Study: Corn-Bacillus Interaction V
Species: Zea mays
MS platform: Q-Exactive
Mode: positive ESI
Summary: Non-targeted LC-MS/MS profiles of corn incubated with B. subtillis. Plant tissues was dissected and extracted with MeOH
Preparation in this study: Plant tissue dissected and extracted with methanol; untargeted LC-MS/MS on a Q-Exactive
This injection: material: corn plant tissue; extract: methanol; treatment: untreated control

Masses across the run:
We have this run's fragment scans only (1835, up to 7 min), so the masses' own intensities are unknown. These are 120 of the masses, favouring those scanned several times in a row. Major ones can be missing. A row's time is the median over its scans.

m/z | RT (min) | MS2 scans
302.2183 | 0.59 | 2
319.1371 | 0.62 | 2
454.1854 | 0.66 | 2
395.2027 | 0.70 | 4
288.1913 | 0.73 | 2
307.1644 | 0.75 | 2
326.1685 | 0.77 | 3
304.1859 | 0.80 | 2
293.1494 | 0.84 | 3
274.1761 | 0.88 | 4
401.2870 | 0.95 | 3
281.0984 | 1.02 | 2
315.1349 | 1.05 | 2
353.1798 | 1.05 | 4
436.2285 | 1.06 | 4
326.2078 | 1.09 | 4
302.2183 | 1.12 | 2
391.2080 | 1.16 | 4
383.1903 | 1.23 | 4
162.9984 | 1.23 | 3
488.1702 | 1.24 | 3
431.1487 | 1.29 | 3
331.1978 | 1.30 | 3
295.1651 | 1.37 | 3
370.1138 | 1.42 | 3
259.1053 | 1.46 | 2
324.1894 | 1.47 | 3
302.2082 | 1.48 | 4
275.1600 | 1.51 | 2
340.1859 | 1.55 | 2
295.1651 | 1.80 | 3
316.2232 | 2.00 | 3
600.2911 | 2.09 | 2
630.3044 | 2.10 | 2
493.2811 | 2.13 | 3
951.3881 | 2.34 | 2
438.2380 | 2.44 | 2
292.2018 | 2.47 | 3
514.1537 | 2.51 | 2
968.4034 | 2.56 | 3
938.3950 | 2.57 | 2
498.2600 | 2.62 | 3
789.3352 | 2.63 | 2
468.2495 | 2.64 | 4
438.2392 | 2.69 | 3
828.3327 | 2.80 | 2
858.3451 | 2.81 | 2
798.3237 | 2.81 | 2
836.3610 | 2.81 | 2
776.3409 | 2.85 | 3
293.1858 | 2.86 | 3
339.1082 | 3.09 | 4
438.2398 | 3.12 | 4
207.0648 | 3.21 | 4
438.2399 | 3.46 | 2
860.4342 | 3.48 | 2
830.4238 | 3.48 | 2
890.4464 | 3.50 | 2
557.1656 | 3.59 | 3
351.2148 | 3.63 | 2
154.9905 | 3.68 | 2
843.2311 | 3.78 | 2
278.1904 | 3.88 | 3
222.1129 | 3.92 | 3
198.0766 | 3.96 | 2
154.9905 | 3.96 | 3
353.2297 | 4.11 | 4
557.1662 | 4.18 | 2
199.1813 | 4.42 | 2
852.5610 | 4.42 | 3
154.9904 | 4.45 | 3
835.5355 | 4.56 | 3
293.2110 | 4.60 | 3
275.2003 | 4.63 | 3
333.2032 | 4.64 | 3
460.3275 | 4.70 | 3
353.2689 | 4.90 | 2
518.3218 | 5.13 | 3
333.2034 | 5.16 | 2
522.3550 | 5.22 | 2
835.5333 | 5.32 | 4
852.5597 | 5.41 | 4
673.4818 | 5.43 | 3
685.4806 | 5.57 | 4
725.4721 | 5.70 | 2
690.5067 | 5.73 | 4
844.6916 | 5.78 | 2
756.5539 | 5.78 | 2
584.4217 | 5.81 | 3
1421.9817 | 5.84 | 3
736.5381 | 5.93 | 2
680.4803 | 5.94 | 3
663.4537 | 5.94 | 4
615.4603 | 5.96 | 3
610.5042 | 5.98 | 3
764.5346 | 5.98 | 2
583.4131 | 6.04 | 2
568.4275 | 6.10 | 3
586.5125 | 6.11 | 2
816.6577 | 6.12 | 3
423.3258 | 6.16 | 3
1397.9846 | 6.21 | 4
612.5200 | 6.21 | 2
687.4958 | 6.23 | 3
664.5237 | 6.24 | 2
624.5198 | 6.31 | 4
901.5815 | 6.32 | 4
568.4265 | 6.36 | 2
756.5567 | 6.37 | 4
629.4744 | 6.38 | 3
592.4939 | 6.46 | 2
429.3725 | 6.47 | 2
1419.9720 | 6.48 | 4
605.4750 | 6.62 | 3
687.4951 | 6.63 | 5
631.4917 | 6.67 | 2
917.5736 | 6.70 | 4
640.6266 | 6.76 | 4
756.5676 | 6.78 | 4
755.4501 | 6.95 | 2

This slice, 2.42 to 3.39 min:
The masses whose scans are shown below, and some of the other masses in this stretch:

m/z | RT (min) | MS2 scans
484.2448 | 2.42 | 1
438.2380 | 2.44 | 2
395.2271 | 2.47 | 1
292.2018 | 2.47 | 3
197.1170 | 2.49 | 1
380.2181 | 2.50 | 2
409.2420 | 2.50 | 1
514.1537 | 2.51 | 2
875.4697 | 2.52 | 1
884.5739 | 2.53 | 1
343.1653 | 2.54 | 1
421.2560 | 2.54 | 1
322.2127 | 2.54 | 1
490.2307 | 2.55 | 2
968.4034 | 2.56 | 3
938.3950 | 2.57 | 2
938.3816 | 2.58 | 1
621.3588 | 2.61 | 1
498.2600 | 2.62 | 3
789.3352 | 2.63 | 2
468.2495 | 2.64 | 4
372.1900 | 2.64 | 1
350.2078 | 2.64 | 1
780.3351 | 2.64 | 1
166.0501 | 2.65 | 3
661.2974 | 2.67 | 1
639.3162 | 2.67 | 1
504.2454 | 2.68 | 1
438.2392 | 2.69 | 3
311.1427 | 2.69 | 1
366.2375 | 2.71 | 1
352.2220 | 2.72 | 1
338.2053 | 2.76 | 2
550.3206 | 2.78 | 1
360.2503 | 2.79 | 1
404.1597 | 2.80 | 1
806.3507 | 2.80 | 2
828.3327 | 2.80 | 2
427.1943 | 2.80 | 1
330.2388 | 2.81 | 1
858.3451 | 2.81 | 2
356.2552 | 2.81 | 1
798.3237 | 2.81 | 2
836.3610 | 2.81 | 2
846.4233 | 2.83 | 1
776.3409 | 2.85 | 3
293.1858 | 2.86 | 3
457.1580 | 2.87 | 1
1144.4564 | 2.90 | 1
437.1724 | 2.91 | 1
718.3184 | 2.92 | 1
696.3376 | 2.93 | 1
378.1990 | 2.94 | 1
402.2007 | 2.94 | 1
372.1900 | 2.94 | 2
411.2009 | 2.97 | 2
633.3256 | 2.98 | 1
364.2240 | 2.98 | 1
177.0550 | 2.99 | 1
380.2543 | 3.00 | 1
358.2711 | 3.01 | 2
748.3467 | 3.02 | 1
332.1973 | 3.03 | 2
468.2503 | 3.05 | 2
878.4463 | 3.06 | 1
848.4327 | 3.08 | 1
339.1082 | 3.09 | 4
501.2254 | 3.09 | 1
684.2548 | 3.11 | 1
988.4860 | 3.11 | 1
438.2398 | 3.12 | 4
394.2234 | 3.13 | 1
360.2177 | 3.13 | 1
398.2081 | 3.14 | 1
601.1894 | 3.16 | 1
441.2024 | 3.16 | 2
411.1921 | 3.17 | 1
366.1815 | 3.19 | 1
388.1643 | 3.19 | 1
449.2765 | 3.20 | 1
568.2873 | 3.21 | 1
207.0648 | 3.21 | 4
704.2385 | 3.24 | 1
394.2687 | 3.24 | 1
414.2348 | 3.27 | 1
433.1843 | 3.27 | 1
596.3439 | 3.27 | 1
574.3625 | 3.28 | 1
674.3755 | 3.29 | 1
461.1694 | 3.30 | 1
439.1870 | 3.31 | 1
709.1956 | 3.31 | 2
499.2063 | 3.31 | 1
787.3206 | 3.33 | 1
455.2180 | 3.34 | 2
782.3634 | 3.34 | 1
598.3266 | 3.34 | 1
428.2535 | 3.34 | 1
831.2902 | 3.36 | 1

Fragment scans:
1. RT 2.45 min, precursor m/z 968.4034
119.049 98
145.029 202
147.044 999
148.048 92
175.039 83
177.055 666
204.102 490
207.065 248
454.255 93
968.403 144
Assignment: Tentative composition C48H62N3O18+.
Fragment ions:
- 119.049: C8H7O+
- 145.029: C9H5O2+
- 147.044: C9H7O2+
- 175.039: C10H7O3+
- 177.055: C10H9O3+
- 204.102: C12H14NO2+
- 207.065: C11H11O4+
- 968.403: precursor

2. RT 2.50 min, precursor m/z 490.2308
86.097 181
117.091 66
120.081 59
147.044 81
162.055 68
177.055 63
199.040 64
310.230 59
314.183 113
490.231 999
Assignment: Likely formula C26H33N3O5 ([M+Na]+, ion C26H33N3NaO5+).
Fragment ions:
- 86.097: C5H12N+
- 117.091: C6H13O2+
- 120.081: C8H10N+
- 147.044: C9H7O2+
- 162.055: C9H8NO2+
- 177.055: C10H9O3+
- 199.040: C12H7O3+
- 314.183: C16H25N3NaO2+
- 490.231: precursor
Candidates for C26H33N3O5 [M+Na]+, with the chance of each:
- COc1cc(C=CC(=O)N(CCCCN)CCCNC(=O)C=Cc2ccc(O)cc2)ccc1O 8%
- COc1cc(C=CC(=O)N(CCCN)CCCCNC(=O)C=Cc2ccc(O)cc2)ccc1O 6%
- COc1cc(C=CC(=O)N(CCCCNCCCN)C(=O)C=Cc2ccc(O)cc2)ccc1O (in silico) 5%
- COc1cc(C=CC(=O)NCCCCN(CCCN)C(=O)C=Cc2ccc(O)cc2)ccc1O 4%
- COc1cc(C=CC(=O)NCCCN(CCCCN)C(=O)C=Cc2ccc(O)cc2)ccc1O 4%
- something else 73%

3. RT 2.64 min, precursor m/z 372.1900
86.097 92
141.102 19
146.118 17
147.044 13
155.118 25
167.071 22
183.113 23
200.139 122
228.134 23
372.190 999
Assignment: Likely formula C18H27N3O4 ([M+Na]+, ion C18H27N3NaO4+). This ion alone may not settle the call.
Fragment ions:
- 86.097: C5H12N+
- 141.102: C7H13N2O+
- 146.118: C7H16NO2+
- 147.044: C9H7O2+
- 155.118: C8H15N2O+
- 167.071: C9H11O3+
- 183.113: C9H15N2O2+
- 200.139: C9H18N3O2+
- 372.190: precursor

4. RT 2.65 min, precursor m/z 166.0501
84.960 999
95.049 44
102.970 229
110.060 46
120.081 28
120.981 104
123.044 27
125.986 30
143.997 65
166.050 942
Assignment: Probably not a sample metabolite as such: calcium adduct ion, CaC2H12N3O3+.

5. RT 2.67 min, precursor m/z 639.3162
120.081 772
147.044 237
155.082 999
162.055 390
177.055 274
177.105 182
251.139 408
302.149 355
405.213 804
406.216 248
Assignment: Ion formula C32H43N6O8+; adduct and structure open. Likely class: Polypeptides.
Fragment ions:
- 120.081: C8H10N+
- 147.044: C9H7O2+
- 155.082: C7H11N2O2+
- 162.055: C9H8NO2+
- 177.055: C10H9O3+
- 251.139: C13H19N2O3+
- 405.213: C20H29N4O5+

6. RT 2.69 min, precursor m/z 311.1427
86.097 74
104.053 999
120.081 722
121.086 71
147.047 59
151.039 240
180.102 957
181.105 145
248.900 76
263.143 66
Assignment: Likely formula C15H22N2O3S ([M+H]+, ion C15H23N2O3S+).
Fragment ions:
- 86.097: C5H12N+
- 104.053: C4H10NS+
- 120.081: C8H10N+
- 147.047: C6H11O2S+
- 151.039: C8H7O3+
- 180.102: C10H14NO2+
Candidates for C15H22N2O3S [M+H]+, with the chance of each:
- COC(=O)C(Cc1ccccc1)NC(=O)C(N)CCSC (in silico) 22%
- something else 78%

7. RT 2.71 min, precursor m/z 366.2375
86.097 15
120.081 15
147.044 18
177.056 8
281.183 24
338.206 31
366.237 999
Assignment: Likely formula C17H33N3O4 ([M+Na]+, ion C17H33N3NaO4+). Likely class: Polypeptides. This ion alone may not settle the call.
Fragment ions:
- 86.097: C5H12N+
- 120.081: C8H10N+
- 147.044: C9H7O2+
- 281.183: C13H26N2NaO3+ (C4H7NO lost)
- 338.206: C15H29N3NaO4+ (C2H4 lost)
- 366.237: precursor

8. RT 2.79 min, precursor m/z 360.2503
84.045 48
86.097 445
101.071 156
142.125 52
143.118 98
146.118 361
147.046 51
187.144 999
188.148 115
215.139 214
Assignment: Likely formula C17H33N3O5 ([M+H]+, ion C17H34N3O5+).
Fragment ions:
- 84.045: C4H6NO+
- 86.097: C5H12N+
- 101.071: C4H9N2O+
- 143.118: C7H15N2O+
- 146.118: C7H16NO2+
- 187.144: C9H19N2O2+
- 215.139: C10H19N2O3+

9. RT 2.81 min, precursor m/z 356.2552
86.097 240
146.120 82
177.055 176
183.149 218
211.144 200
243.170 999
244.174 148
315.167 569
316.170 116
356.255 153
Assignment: Likely formula C18H33N3O4 ([M+H]+, ion C18H34N3O4+).
Fragment ions:
- 86.097: C5H12N+
- 177.055: C10H9O3+
- 183.149: C10H19N2O+
- 211.144: C11H19N2O2+
- 243.170: C12H23N2O3+
- 356.255: precursor

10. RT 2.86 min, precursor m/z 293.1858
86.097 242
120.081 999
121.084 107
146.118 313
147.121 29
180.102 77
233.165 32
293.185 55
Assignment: Likely formula C16H24N2O3 ([M+H]+, ion C16H25N2O3+).
Fragment ions:
- 86.097: C5H12N+
- 120.081: C8H10N+
- 146.118: C7H16NO2+
- 180.102: C10H14NO2+
- 293.185: precursor
Candidates for C16H24N2O3 [M+H]+, with the chance of each:
- COC(=O)C(CC(C)C)NC(=O)C(N)Cc1ccccc1 46%
- COC(=O)C(Cc1ccccc1)NC(=O)C(N)CC(C)C 7%
- CCC(C)C(NC(=O)C(N)Cc1ccccc1)C(=O)OC (in silico) 3%
- something else 44%

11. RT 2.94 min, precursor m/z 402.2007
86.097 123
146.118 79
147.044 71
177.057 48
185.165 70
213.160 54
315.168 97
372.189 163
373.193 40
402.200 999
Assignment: Likely formula C19H29N3O5 ([M+Na]+, ion C19H29N3NaO5+). This ion alone may not settle the call.
Fragment ions:
- 86.097: C5H12N+
- 146.118: C7H16NO2+
- 147.044: C9H7O2+
- 177.057: C13H7N+•
- 185.165: C10H21N2O+
- 315.168: C16H24N2NaO3+ (C3H5NO2 lost)
- 372.189: C18H27N3NaO4+ (CH2O lost)
- 402.200: precursor

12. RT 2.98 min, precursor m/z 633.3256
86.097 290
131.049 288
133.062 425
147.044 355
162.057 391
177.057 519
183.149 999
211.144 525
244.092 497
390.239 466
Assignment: Small ions: 86.097 C5H12N+.

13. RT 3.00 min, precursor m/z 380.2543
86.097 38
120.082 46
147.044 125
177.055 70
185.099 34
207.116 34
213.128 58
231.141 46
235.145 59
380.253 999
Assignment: Small ions: 120.082 C8H10N+, 86.097 C5H12N+.

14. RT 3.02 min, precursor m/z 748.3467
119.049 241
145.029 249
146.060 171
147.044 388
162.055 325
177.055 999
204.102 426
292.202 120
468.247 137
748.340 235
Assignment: Formula candidates: C41H54N3O6S2+ 0.13.

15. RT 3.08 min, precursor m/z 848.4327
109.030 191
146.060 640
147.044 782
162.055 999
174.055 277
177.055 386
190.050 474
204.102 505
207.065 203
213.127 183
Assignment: Small ions: 109.030 C6H5O2+.

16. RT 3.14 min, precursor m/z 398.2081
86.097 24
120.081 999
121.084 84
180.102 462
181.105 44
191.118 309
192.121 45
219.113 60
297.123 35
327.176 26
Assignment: Likely formula C22H27N3O4 ([M+H]+, ion C22H28N3O4+).
Fragment ions:
- 120.081: C8H10N+
- 180.102: C10H14NO2+
- 191.118: C11H15N2O+
- 219.113: C12H15N2O2+
Candidates for C22H27N3O4 [M+H]+, with the chance of each:
- COC(=O)C(Cc1ccccc1)NC(=O)C(Cc1ccccc1)NC(=O)C(C)N (in silico) 16%
- COC(=O)C(Cc1ccccc1)NC(=O)C(C)NC(=O)C(N)Cc1ccccc1 (in silico) 5%
- something else 79%

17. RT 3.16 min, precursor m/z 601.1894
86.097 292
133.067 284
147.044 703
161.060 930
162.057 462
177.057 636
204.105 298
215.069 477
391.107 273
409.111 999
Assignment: Small ions: 86.097 C5H12N+.

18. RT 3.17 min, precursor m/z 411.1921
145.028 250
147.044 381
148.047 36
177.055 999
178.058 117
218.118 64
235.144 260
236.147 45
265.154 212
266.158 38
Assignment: [M+H]+ of C23H26N2O5, probably COc1cc(C=CC(=O)NCCCCNC(=O)C=Cc2ccc(O)cc2)ccc1O. Likely class: Cinnamic acids and derivatives.
Fragment ions:
- 145.028: C9H5O2+
- 147.044: C9H7O2+ coumaroyl acylium
- 177.055: C10H9O3+ feruloyl acylium
- 218.118: C13H16NO2+
- 235.144: C13H19N2O2+
- 265.154: C14H21N2O3+
Candidates for C23H26N2O5 [M+H]+, with the chance of each:
- COc1cc(C=CC(=O)NCCCCNC(=O)C=Cc2ccc(O)cc2)ccc1O 71%
- Coumaroyl feruloylputrescine, COc1cc(C=CC(=O)N(CCCCN)C(=O)C=Cc2ccc(O)cc2)ccc1O 4%
- something else 25%

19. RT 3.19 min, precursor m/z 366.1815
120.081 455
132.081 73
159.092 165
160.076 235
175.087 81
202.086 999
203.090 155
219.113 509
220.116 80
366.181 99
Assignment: [M+H]+ of C21H23N3O3; probably COC(=O)C(Cc1c[nH]c2ccccc12)NC(=O)C(N)Cc1ccccc1 or a near isomer.
Fragment ions:
- 120.081: C8H10N+
- 132.081: C9H10N+
- 159.092: C10H11N2+
- 160.076: C10H10NO+
- 175.087: C10H11N2O+
- 202.086: C12H12NO2+
- 219.113: C12H15N2O2+
- 366.181: precursor

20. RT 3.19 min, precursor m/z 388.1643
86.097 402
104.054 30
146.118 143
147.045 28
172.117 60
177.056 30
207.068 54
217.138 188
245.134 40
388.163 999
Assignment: Elutes with scan 19, and together they fit one molecule, C21H23N3O3, as [M+H]+ there and [M+Na]+ here. [M+Na]+ of C21H23N3O3; probably COC(=O)C(Cc1c[nH]c2ccccc12)NC(=O)C(N)Cc1ccccc1 or a near isomer. Likely class: Carboxylic acids and derivatives. This ion alone may not settle the call.
Fragment ions:
- 86.097: C5H12N+
- 146.118: C7H16NO2+
- 207.068: C14H9NO+•
- 245.134: C19H17+
- 388.163: precursor

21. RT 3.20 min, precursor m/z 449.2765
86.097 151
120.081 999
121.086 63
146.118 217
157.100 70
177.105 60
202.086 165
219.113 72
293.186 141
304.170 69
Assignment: Tentative composition C23H37N4O5+.
Fragment ions:
- 86.097: C5H12N+
- 120.081: C8H10N+
- 146.118: C7H16NO2+
- 202.086: C12H12NO2+
- 219.113: C12H15N2O2+
- 293.186: C16H25N2O3+
- 304.170: C21H22NO+

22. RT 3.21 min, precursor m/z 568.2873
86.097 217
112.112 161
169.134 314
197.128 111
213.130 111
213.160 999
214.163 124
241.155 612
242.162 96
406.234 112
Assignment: Tentative composition C27H42N3O10+.
Fragment ions:
- 86.097: C5H12N+
- 112.112: C7H14N+
- 169.134: C9H17N2O+
- 197.128: C10H17N2O2+
- 213.160: C11H21N2O2+
- 241.155: C12H21N2O3+
- 406.234: C21H32N3O5+

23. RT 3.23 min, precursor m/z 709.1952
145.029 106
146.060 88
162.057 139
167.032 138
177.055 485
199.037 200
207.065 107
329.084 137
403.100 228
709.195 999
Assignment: [M+Na]+ of C30H38O18; a weak lead is COc1cc(C=CC(=O)OC2C(O)C(CO)OC2(COC(C)=O)OC2OC(COC(C)=O)C(O)C(OC(C)=O)C2OC(C)=O)ccc1O or something close to it.
Fragment ions:
- 145.029: C9H5O2+
- 167.032: C6H8NaO4+
- 177.055: C10H9O3+
- 199.037: C10H8NaO3+
- 207.065: C11H11O4+
- 329.084: C12H18NaO9+
- 709.195: precursor

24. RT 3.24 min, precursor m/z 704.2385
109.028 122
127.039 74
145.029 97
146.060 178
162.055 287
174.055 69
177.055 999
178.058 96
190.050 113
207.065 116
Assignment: Elutes with scan 23, and together they fit one molecule, C30H38O18, as [M+Na]+ there and [M+NH4]+ here. That would make the ion C30H42NO18+.
Fragment ions:
- 109.028: C6H5O2+
- 127.039: C6H7O3+
- 145.029: C9H5O2+
- 162.055: C9H8NO2+
- 174.055: C10H8NO2+
- 177.055: C10H9O3+
- 190.050: C10H8NO3+
- 207.065: C11H11O4+

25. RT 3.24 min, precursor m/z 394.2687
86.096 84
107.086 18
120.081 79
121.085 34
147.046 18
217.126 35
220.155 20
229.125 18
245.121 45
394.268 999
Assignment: Likely formula C19H37N3O4 ([M+Na]+, ion C19H37N3NaO4+). This ion alone may not settle the call.
Fragment ions:
- 86.096: C5H12N+
- 107.086: C8H11+
- 120.081: C8H10N+
- 220.155: C10H22NO4+
- 394.268: precursor

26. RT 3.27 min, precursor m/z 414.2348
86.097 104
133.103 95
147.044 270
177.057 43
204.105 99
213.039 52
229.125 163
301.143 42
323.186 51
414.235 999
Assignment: Likely formula C21H33N3O4 ([M+Na]+, ion C21H33N3NaO4+). Likely class: Polypeptides. This ion alone may not settle the call.
Fragment ions:
- 86.097: C5H12N+
- 147.044: C9H7O2+
- 177.057: C13H7N+•
- 213.039: C10H8NNaO3+•
- 414.235: precursor

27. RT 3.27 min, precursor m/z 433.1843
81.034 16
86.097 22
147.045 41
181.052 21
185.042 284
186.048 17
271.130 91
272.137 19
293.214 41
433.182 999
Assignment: Tentative composition C21H30NaO8+.
Fragment ions:
- 81.034: C5H5O+
- 147.045: C9H7O2+
- 185.042: C6H10NaO5+
- 271.130: C15H20NaO3+
- 433.182: precursor

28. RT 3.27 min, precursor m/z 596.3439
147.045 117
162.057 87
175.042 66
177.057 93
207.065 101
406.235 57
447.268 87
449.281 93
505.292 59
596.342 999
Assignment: No annotation.

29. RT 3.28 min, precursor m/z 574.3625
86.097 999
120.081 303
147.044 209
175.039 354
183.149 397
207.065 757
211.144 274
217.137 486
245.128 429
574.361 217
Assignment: Small ions: 120.081 C8H10N+, 86.097 C5H12N+.

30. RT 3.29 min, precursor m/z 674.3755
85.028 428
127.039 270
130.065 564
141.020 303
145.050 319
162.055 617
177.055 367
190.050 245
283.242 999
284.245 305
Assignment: Tentative composition C33H56NO13+.
Fragment ions:
- 85.028: C4H5O2+
- 127.039: C6H7O3+
- 145.050: C6H9O4+
- 162.055: C9H8NO2+
- 177.055: C10H9O3+
- 190.050: C10H8NO3+
- 283.242: C21H31+

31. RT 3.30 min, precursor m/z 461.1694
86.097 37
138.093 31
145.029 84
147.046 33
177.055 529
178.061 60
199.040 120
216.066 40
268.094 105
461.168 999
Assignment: Likely formula C24H26N2O6 ([M+Na]+, ion C24H26N2NaO6+).
Fragment ions:
- 86.097: C5H12N+
- 145.029: C9H5O2+
- 177.055: C10H9O3+
- 199.040: C12H7O3+
- 216.066: C12H10NO3+
- 268.094: C14H15NNaO3+
- 461.168: precursor
Candidates for C24H26N2O6 [M+Na]+, with the chance of each:
- COc1cc(C=CC(=O)NCC=CCNC(=O)C=Cc2ccc(O)c(OC)c2)ccc1O (in silico) 10%
- COc1cc(C=CC(=O)NC2CCC2NC(=O)C=Cc2ccc(O)c(OC)c2)ccc1O (in silico) 5%
- COc1ccc(C=CC(=O)NC2CC(NC(=O)C=Cc3ccc(OC)c(O)c3)C2)cc1O 4%
- COc1cc(C=CC(=O)N2CCN(C(=O)C=Cc3ccc(O)c(OC)c3)CC2)ccc1O 3%
- something else 78%

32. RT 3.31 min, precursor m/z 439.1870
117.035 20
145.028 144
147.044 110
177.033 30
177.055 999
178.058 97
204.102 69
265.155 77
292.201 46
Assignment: Elutes with scan 31, and the two masses fit one molecule, C24H26N2O6, as [M+Na]+ there and [M+H]+ here. That would make the ion C24H27N2O6+.
Fragment ions:
- 145.028: C9H5O2+
- 147.044: C9H7O2+
- 177.055: C10H9O3+
- 204.102: C12H14NO2+
- 265.155: C14H21N2O3+

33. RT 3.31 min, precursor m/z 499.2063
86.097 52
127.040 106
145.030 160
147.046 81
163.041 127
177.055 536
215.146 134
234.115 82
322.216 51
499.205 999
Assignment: Tentative composition C24H32N2NaO8+. This ion alone may not settle the call.
Fragment ions:
- 86.097: C5H12N+
- 127.040: C7H6NNa+•
- 177.055: C10H9O3+
- 499.205: precursor

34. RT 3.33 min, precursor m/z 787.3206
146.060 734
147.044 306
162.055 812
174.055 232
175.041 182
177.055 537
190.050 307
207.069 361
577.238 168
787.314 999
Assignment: No annotation.

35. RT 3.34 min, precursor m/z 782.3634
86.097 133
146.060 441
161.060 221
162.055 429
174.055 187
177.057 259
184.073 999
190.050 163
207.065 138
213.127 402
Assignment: Small ions: 86.097 C5H12N+.

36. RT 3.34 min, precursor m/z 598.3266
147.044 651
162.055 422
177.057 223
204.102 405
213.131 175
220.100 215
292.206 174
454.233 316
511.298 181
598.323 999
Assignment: Unknown.

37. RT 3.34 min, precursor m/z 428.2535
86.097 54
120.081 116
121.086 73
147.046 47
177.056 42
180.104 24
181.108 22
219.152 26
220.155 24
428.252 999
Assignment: Tentative composition C22H35N3NaO4+. This ion alone may not settle the call.
Fragment ions:
- 86.097: C5H12N+
- 120.081: C8H10N+
- 121.086: C5H13O3+
- 220.155: C10H22NO4+
- 428.252: precursor

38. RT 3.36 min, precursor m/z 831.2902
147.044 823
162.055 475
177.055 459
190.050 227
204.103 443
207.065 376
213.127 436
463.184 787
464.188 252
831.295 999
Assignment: Tentative composition C41H48N2NaO15+. This ion alone may not settle the call.
Fragment ions:
- 147.044: C9H7O2+
- 162.055: C9H8NO2+
- 177.055: C10H9O3+
- 190.050: C10H8NO3+
- 204.103: C12H14NO2+
- 207.065: C11H11O4+
- 213.127: C15H17O+
- 831.295: precursor

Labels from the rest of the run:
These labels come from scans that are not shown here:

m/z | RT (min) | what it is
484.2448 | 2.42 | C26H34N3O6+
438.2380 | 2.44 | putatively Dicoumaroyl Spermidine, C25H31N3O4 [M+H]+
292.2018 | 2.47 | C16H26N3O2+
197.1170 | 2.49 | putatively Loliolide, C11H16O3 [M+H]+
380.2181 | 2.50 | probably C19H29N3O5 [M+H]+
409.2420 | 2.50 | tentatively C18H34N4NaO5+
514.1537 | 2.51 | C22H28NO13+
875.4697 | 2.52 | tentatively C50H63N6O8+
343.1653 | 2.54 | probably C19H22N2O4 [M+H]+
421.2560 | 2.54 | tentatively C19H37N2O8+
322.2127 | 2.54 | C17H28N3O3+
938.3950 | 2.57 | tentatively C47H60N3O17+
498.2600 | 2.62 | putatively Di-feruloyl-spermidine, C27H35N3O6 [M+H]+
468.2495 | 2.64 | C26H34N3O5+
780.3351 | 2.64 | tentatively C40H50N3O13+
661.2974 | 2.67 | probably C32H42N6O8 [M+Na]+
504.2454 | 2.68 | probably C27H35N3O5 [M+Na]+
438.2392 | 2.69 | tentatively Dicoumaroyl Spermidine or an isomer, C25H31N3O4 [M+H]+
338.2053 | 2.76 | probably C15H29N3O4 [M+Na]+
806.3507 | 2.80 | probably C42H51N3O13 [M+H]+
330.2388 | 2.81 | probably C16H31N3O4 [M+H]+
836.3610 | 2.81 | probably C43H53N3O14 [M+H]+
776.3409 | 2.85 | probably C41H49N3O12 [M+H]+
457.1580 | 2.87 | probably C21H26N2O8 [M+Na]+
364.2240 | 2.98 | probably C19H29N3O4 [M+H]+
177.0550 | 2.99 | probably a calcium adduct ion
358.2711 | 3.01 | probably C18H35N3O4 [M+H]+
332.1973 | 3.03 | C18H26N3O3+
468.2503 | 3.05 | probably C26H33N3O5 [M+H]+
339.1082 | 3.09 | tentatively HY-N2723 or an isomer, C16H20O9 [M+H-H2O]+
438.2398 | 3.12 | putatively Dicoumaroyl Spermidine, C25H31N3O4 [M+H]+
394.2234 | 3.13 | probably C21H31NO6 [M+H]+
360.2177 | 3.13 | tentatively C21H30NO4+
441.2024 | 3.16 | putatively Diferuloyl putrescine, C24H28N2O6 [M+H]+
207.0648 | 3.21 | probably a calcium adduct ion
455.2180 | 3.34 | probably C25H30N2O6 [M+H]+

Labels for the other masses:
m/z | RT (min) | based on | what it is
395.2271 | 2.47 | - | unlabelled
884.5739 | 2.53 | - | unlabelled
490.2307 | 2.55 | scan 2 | probably C26H33N3O5 [M+Na]+
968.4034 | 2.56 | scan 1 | tentatively C48H62N3O18+
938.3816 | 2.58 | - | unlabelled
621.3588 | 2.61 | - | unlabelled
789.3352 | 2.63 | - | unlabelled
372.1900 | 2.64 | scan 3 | probably C18H27N3O4 [M+Na]+
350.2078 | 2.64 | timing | probably [M+H]+ of the molecule that gives 372.1900 (C18H27N3O4)
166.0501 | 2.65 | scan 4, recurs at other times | probably a calcium adduct ion (perhaps background, or a peak's tail)
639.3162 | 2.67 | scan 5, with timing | probably [M+H]+ of the molecule that gives 661.2974 (C32H42N6O8)
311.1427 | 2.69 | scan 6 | probably C15H22N2O3S [M+H]+
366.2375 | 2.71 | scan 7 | probably C17H33N3O4 [M+Na]+
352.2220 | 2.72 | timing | probably [M+Na]+ of the molecule that gives 330.2388 (C16H31N3O4)
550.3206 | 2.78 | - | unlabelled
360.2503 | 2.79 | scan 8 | probably C17H33N3O5 [M+H]+
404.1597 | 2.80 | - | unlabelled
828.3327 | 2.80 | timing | probably [M+Na]+ of the molecule that gives 806.3507 (C42H51N3O13)
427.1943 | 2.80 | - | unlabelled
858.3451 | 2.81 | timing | probably [M+Na]+ of the molecule that gives 836.3610 (C43H53N3O14)
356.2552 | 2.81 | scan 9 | probably C18H33N3O4 [M+H]+
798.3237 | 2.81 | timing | probably [M+Na]+ of the molecule that gives 776.3409 (C41H49N3O12)
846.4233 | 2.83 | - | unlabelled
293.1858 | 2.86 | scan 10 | probably C16H24N2O3 [M+H]+
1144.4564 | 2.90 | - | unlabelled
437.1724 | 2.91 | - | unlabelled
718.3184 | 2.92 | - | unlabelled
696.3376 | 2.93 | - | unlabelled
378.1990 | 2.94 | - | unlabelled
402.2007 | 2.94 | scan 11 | probably C19H29N3O5 [M+Na]+
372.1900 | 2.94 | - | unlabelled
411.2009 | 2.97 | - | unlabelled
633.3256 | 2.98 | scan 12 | unlabelled
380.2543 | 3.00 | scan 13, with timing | probably [M+Na]+ of the molecule that gives 358.2711 (C18H35N3O4)
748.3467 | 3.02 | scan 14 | unlabelled
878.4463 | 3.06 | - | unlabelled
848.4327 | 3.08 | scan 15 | unlabelled
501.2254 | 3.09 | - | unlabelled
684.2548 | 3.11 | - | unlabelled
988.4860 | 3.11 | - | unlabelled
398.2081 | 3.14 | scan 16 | probably C22H27N3O4 [M+H]+
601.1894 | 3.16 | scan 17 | unlabelled
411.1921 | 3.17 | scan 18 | likely COc1cc(C=CC(=O)NCCCCNC(=O)C=Cc2ccc(O)cc2)ccc1O, C23H26N2O5 [M+H]+
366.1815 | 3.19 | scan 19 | likely COC(=O)C(Cc1c[nH]c2ccccc12)NC(=O)C(N)Cc1ccccc1 or an isomer, C21H23N3O3 [M+H]+
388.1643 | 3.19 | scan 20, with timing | probably [M+Na]+ of the molecule that gives 366.1815 (C21H23N3O3)
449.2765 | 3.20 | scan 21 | tentatively C23H37N4O5+
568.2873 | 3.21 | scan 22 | tentatively C27H42N3O10+
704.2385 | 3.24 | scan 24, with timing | probably [M+NH4]+ of the molecule that gives 709.1956 (C30H38O18)
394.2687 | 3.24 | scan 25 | probably C19H37N3O4 [M+Na]+
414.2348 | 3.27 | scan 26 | probably C21H33N3O4 [M+Na]+
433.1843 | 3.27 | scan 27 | tentatively C21H30NaO8+
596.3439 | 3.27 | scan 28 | unlabelled
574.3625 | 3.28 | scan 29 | unlabelled
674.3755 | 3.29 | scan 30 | tentatively C33H56NO13+
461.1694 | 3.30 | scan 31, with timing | probably [M+Na]+ of the molecule that gives 439.1870 (C24H26N2O6)
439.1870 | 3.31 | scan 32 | probably C24H26N2O6 [M+H]+
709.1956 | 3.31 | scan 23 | tentatively COc1cc(C=CC(=O)OC2C(O)C(CO)OC2(COC(C)=O)OC2OC(COC(C)=O)C(O)C(OC(C)=O)C2OC(C)=O)ccc1O or an isomer, C30H38O18 [M+Na]+
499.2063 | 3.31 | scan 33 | tentatively C24H32N2NaO8+
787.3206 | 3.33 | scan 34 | unlabelled
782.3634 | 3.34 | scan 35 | unlabelled
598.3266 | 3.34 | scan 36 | unlabelled
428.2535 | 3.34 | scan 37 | tentatively C22H35N3NaO4+
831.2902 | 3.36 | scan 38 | tentatively C41H48N2NaO15+

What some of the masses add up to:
- At 2.64 min, 2 masses probably come from one molecule, C18H27N3O4: 372.1900 [M+Na]+ and 350.2078 [M+H]+.
- At 2.67 min, 2 masses probably come from one molecule, C32H42N6O8: 661.2974 [M+Na]+ and 639.3162 [M+H]+.
- At 2.80 min, 2 masses probably come from one molecule, C42H51N3O13: 806.3507 [M+H]+ and 828.3327 [M+Na]+.
- At 2.81 min, 2 masses probably come from one molecule, C16H31N3O4: 330.2388 [M+H]+ and 352.2220 [M+Na]+.
- At 2.81 min, 2 masses probably come from one molecule, C43H53N3O14: 836.3610 [M+H]+ and 858.3451 [M+Na]+.
- At 2.85 min, 2 masses probably come from one molecule, C41H49N3O12: 776.3409 [M+H]+ and 798.3237 [M+Na]+.
- At 3.01 min, 2 masses probably come from one molecule, C18H35N3O4: 358.2711 [M+H]+ and 380.2543 [M+Na]+.
- At 3.19 min, 2 masses probably come from one molecule, likely COC(=O)C(Cc1c[nH]c2ccccc12)NC(=O)C(N)Cc1ccccc1 or an isomer (C21H23N3O3): 366.1815 [M+H]+ and 388.1643 [M+Na]+.
- At 3.31 min, 2 masses probably come from one molecule, C24H26N2O6: 439.1870 [M+H]+ and 461.1694 [M+Na]+.
- At 3.31 min, 2 masses probably come from one molecule, tentatively COc1cc(C=CC(=O)OC2C(O)C(CO)OC2(COC(C)=O)OC2OC(COC(C)=O)C(O)C(OC(C)=O)C2OC(C)=O)ccc1O or an isomer (C30H38O18): 709.1956 [M+Na]+ and 704.2385 [M+NH4]+.